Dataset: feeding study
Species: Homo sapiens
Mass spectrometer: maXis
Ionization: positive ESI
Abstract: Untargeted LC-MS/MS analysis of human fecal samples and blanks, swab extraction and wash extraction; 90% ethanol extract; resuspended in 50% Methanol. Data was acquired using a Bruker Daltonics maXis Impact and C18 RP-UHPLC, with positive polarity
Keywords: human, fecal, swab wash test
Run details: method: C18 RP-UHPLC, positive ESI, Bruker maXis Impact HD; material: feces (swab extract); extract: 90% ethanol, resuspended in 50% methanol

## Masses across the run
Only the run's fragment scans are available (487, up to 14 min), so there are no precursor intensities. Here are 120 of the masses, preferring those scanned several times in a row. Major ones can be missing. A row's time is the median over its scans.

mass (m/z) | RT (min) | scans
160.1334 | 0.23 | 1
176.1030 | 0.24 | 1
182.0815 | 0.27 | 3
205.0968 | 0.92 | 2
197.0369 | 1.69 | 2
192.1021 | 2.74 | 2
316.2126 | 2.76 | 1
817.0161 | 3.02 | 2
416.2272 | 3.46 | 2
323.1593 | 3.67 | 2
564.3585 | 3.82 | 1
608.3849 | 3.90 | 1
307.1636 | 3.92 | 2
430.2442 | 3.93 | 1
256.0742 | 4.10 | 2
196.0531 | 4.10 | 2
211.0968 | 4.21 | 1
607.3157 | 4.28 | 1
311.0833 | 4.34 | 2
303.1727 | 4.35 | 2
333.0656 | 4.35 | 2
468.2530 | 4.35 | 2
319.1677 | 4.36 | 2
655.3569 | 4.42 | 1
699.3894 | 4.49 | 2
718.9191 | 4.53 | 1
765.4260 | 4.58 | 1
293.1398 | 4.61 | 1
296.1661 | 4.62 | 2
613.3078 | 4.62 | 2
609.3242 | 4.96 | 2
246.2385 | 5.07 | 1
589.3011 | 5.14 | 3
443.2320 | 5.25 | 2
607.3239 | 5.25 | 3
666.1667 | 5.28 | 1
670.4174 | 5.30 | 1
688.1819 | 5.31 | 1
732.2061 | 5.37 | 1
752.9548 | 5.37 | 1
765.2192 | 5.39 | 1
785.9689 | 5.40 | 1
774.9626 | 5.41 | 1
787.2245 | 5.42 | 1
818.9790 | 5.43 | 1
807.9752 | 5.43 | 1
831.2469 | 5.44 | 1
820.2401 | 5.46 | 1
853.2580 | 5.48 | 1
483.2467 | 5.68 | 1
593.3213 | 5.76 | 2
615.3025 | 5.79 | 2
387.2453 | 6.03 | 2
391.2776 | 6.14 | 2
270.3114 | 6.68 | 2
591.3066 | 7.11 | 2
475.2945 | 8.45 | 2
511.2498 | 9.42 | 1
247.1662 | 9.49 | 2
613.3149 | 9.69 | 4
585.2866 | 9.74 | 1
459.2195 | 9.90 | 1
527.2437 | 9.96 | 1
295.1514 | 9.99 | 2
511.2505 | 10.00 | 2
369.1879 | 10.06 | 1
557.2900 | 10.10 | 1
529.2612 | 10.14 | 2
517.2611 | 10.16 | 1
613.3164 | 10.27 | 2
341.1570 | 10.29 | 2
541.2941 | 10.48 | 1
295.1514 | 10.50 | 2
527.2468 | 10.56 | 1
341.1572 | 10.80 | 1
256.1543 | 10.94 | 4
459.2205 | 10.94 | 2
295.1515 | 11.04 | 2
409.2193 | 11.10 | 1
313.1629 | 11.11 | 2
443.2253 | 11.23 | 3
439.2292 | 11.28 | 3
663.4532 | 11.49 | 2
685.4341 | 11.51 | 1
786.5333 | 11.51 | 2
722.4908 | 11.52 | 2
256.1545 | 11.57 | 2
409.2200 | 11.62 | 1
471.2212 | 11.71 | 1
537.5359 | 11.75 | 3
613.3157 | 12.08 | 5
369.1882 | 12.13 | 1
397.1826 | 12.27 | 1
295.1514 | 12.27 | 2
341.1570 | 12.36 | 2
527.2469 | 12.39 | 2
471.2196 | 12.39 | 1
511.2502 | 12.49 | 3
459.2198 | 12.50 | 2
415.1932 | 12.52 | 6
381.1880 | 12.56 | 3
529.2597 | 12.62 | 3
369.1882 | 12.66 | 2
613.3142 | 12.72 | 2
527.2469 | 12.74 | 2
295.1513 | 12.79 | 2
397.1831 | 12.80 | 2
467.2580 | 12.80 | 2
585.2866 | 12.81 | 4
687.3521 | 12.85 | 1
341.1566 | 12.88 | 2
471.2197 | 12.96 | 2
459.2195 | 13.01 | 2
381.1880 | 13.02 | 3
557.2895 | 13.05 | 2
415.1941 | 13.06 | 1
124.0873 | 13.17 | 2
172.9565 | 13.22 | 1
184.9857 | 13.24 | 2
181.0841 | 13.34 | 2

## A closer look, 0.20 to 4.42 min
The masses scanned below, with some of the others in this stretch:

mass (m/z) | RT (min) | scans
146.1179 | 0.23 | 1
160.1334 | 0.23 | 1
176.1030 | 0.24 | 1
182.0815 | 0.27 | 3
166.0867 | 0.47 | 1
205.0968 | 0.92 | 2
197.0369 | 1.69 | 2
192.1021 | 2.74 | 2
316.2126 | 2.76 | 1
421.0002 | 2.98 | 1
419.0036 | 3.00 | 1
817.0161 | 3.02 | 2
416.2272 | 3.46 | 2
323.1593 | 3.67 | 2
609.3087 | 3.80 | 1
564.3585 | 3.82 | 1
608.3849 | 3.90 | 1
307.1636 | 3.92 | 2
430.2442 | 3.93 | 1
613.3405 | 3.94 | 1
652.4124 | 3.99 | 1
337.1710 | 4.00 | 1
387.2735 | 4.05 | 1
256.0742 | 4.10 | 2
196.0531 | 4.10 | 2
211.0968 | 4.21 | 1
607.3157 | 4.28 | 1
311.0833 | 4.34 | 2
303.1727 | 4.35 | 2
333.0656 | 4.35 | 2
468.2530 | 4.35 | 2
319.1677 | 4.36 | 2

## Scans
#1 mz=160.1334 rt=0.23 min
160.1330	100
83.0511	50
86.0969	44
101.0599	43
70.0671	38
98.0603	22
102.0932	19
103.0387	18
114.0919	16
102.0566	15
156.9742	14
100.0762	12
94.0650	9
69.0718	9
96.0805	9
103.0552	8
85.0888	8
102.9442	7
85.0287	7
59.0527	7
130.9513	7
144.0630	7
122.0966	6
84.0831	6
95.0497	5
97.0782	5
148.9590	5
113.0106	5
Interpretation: Mass differences fit C2H6O to 114.0919, C3H9N to 101.0599. Assigned ions: 114.0919 C6H12NO+, 102.0566 C4H8NO2+, 101.0599 C5H9O2+, 100.0762 C5H10NO+, 98.0603 C5H8NO+, 86.0969 C5H12N+. Ion formula probably C8H18NO2+.

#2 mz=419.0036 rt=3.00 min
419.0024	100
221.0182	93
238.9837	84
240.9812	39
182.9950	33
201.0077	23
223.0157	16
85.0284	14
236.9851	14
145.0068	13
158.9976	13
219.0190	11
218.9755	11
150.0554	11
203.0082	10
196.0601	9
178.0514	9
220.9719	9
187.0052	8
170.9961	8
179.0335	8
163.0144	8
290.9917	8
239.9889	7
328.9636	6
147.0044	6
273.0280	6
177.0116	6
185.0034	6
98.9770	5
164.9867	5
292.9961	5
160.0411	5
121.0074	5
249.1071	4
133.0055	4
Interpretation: Fragments: 238.9837 C6H10Cl2NaO4+, 223.0157 C11H8ClO3+, 221.0182 C6H11ClNaO5+. Likely Sucralose, OCC1OC(OC2(CCl)OC(CCl)C(O)C2O)C(O)C(O)C1Cl or a close isomer (C12H19Cl3O8, [M+Na]+). Likely class: Organooxygen compounds.
Candidates for C12H19Cl3O8 [M+Na]+, with the chance of each:
  Sucralose, OCC1OC(OC2(CCl)OC(CCl)C(O)C2O)C(O)C(O)C1Cl (0.30)
  OC1C(CCl)OC(OC2(CCl)OC(CCl)C(O)C2O)C(O)C1O (0.18)
  OCC1OC(CCl)(OC2OC(CCl)C(Cl)C(O)C2O)C(O)C1O (0.12)
  OCC1(OC2OC(CCl)C(Cl)C(O)C2O)OC(CCl)C(O)C1O (0.11)
  CC1(OC2OC(CO)C(Cl)C(O)C2O)OC(C(Cl)Cl)C(O)C1O (0.08)
  something else (0.21)

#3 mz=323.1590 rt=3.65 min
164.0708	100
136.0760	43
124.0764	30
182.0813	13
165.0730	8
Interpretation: Fragment formulas: 164.0708 C9H10NO2+, 136.0760 C8H10NO+, 124.0764 C7H10NO+. Ion formula probably C16H23N2O5+.

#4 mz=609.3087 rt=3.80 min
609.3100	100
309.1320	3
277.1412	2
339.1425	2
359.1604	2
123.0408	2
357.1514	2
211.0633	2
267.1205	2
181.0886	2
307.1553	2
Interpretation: C26H50NaO14+; most likely C26H50O14 as [M+Na]+. No structure assigned. Another ion of the same compound would help confirm this.

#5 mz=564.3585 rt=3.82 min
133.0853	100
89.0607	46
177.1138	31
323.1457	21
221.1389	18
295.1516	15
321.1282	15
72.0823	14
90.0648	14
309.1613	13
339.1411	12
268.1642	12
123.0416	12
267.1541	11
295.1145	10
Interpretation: Assigned product ions: 221.1389 C10H21O5+, 177.1138 C8H17O4+, 133.0853 C6H13O3+, 89.0607 C4H9O2+. [M+NH4]+ of C24H50O13; best candidate, uncertain: dodecaethylene glycol, OCCOCCOCCOCCOCCOCCOCCOCCOCCOCCOCCOCCO. Likely class: Organooxygen compounds.
Candidates for C24H50O13 [M+NH4]+, with the chance of each:
  dodecaethylene glycol, OCCOCCOCCOCCOCCOCCOCCOCCOCCOCCOCCOCCO (0.70)
  COC(COCCOCCOCCOCCOCCOCCOCCOCCOCCOCCO)OC (0.09)
  OCCOCCOCCOCCOCCOCCCCOCCOCCOCCOCCOCCOO (0.04)
  something else (0.17)

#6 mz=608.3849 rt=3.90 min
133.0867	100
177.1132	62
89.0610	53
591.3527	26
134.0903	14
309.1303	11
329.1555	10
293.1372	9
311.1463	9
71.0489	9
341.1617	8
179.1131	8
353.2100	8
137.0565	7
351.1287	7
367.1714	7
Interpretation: Fragment formulas: 591.3527 C26H55O14+, 177.1132 C8H17O4+, 133.0867 C6H13O3+, 89.0610 C4H9O2+. C26H54O14, [M+NH4]+: HO-PEG13-OH or an isomer (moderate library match). OCCOCCOCCOCCOCCOCCOCCOCCOCCOCCOCCOCCOCCO

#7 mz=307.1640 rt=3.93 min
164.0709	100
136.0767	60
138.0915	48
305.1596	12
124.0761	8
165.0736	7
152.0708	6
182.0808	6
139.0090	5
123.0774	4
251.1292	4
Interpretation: Ion formula C16H23N2O4+; adduct and structure open. A better scan would help confirm this.

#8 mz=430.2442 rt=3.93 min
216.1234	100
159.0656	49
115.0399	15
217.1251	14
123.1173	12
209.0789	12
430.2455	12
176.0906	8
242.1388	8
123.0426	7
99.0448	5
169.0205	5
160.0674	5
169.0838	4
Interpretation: Peaks explained: 242.1388 C12H20NO4+, 216.1234 C10H18NO4+, 176.0906 C7H14NO4+, 159.0656 C7H11O4+, 123.1173 C9H15+, 115.0399 C5H7O3+. [M+H]+ of C21H35NO8, probably COC(=O)CCC(=O)OCCN1C(C)(C)CC(OC(=O)CCC(=O)OC)CC1(C)C. Likely class: Carboxylic acids and derivatives.
Candidates for C21H35NO8 [M+H]+, with the chance of each:
  COC(=O)CCC(=O)OCCN1C(C)(C)CC(OC(=O)CCC(=O)OC)CC1(C)C (0.76)
  something else (0.24)

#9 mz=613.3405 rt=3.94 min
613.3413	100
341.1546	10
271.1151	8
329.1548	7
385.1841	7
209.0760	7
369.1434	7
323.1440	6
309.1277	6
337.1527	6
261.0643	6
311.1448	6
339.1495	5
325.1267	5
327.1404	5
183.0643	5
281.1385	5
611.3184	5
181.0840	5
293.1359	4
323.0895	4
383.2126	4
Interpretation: Comes out with scan 6, and together they fit one molecule, C26H54O14, as [M+NH4]+ there and [M+Na]+ here. So this ion is probably C26H54NaO14+.

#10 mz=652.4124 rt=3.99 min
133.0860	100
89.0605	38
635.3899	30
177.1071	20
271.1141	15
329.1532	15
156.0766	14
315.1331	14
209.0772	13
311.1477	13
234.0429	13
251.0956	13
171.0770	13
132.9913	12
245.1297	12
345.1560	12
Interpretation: Mass differences fit NH3 to 635.3899. Fragments: 635.3899 C28H59O15+, 133.0860 C6H13O3+, 89.0605 C4H9O2+. [M+NH4]+ of C28H58O15; best candidate, uncertain: HO-PEG14-OH, OCCOCCOCCOCCOCCOCCOCCOCCOCCOCCOCCOCCOCCOCCO.
Candidates for C28H58O15 [M+NH4]+, with the chance of each:
  HO-PEG14-OH, OCCOCCOCCOCCOCCOCCOCCOCCOCCOCCOCCOCCOCCOCCO (0.70)
  something else (0.30)

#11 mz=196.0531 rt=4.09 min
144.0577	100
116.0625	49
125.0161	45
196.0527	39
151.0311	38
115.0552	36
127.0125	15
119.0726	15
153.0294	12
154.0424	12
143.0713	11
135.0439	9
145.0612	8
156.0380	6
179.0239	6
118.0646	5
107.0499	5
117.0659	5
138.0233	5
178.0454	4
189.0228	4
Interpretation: Reads as calcium adduct ion (CaC7H12N2O2+).

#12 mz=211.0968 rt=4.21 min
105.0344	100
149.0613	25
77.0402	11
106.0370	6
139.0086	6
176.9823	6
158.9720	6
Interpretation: [M+H]+ of C11H14O4; best candidate, uncertain: 2-(2-Hydroxyethoxy)ethyl benzoate, O=C(OCCOCCO)c1ccccc1. A better scan would help confirm this.
Candidates for C11H14O4 [M+H]+, with the chance of each:
  2-(2-Hydroxyethoxy)ethyl benzoate, O=C(OCCOCCO)c1ccccc1 (0.70)
  something else (0.30)

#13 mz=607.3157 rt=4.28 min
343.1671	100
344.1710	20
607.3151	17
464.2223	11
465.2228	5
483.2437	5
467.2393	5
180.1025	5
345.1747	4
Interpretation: Assigned ions: 467.2393 C28H35O6+, 180.1025 C10H14NO2+. C33H43N4O7+; most likely C33H42N4O7 as [M+H]+. No structure assigned. Likely class: Tetrapyrroles and derivatives.

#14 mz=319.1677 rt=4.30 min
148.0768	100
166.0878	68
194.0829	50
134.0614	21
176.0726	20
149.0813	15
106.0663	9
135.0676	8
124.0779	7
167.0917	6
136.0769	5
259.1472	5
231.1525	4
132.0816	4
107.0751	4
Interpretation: Fragments: 194.0829 C10H12NO3+, 166.0878 C9H12NO2+, 148.0768 C9H10NO+, 134.0614 C8H8NO+. C17H23N2O4+; most likely C17H22N2O4 as [M+H]+. No structure assigned.

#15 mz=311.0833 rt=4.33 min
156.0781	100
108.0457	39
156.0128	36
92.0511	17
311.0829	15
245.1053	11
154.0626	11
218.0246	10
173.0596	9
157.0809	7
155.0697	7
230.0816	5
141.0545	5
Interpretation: Fragments: 156.0128 C6H6NO2S+, 108.0457 C6H6NO+, 92.0511 C6H6N+. [M+H]+ of C12H14N4O4S, probably Sulfadimethoxine, COc1cc(NS(=O)(=O)c2ccc(N)cc2)nc(OC)n1. Likely class: Benzene and substituted derivatives.
Candidates for C12H14N4O4S [M+H]+, with the chance of each:
  Sulfadimethoxine, COc1cc(NS(=O)(=O)c2ccc(N)cc2)nc(OC)n1 (0.79)
  sulphamoprine, COc1cc(OC)nc(NS(=O)(=O)c2ccc(N)cc2)n1 (0.09)
  Sulfadoxine, COc1ncnc(NS(=O)(=O)c2ccc(N)cc2)c1OC (0.05)
  something else (0.07)

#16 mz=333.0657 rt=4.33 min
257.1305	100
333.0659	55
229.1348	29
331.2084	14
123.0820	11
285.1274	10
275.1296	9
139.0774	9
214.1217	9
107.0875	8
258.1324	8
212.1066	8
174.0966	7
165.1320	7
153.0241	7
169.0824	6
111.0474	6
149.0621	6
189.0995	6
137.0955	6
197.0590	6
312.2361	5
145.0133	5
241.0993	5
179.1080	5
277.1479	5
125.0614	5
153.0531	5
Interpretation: Appears at about the same time as scan 15, and the two masses fit one molecule, C12H14N4O4S, as [M+H]+ there and [M+Na]+ here. That would make the ion C12H14N4NaO4S+.

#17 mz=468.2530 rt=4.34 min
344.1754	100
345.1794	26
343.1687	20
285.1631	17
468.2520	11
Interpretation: Tentative formulas, best first: C24H39NO6P+ 0.13; C23H38N3O5S+ 0.11.

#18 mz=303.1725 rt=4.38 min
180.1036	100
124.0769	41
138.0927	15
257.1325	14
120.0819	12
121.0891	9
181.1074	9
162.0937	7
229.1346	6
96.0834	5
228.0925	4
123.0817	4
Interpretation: Mass differences fit C2H6O to 257.1325. Small ions: 138.0927 C8H12NO+.

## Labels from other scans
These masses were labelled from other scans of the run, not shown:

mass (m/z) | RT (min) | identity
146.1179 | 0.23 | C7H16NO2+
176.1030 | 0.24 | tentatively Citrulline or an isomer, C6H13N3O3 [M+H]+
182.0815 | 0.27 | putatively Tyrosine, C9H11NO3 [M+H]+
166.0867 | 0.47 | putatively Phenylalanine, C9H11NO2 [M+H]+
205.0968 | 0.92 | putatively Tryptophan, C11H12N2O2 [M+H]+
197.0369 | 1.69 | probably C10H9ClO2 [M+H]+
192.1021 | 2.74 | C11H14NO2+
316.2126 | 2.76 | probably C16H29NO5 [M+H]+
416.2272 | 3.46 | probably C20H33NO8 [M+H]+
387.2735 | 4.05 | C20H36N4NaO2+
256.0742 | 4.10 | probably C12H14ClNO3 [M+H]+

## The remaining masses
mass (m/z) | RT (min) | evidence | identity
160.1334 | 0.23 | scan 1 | tentatively C8H18NO2+
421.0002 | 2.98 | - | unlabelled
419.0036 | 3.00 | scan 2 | likely Sucralose or an isomer, C12H19Cl3O8 [M+Na]+
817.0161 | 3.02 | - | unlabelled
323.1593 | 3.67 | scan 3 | tentatively C16H23N2O5+
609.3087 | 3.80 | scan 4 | probably C26H50O14 [M+Na]+
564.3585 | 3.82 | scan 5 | tentatively dodecaethylene glycol, C24H50O13 [M+NH4]+, usually a lab contaminant
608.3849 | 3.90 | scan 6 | tentatively HO-PEG13-OH or an isomer, C26H54O14 [M+NH4]+, usually a lab contaminant
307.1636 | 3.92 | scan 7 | probably C16H23N2O4+
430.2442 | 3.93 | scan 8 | likely COC(=O)CCC(=O)OCCN1C(C)(C)CC(OC(=O)CCC(=O)OC)CC1(C)C, C21H35NO8 [M+H]+, usually a lab contaminant
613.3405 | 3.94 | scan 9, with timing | probably [M+Na]+ of the molecule that gives 608.3849 (tentatively HO-PEG13-OH or an isomer), usually a lab contaminant
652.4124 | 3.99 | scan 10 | tentatively HO-PEG14-OH, C28H58O15 [M+NH4]+, usually a lab contaminant
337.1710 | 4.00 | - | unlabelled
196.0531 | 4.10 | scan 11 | probably a calcium adduct ion
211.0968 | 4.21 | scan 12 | tentatively 2-(2-Hydroxyethoxy)ethyl benzoate, C11H14O4 [M+H]+, usually a lab contaminant
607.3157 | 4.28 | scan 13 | probably C33H42N4O7 [M+H]+
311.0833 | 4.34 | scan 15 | likely Sulfadimethoxine, C12H14N4O4S [M+H]+, often an added standard
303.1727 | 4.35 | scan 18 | unlabelled
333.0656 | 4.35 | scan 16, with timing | probably [M+Na]+ of the molecule that gives 311.0833 (likely Sulfadimethoxine), often an added standard
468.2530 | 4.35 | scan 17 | unlabelled
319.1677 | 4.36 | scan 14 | probably C17H22N2O4 [M+H]+

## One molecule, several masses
- At 3.90 min, 2 masses probably come from one molecule, tentatively HO-PEG13-OH or an isomer (C26H54O14), usually a lab contaminant: 608.3849 [M+NH4]+ and 613.3405 [M+Na]+.
- At 4.34 min, 2 masses probably come from one molecule, likely Sulfadimethoxine (C12H14N4O4S), often an added standard: 311.0833 [M+H]+ and 333.0656 [M+Na]+.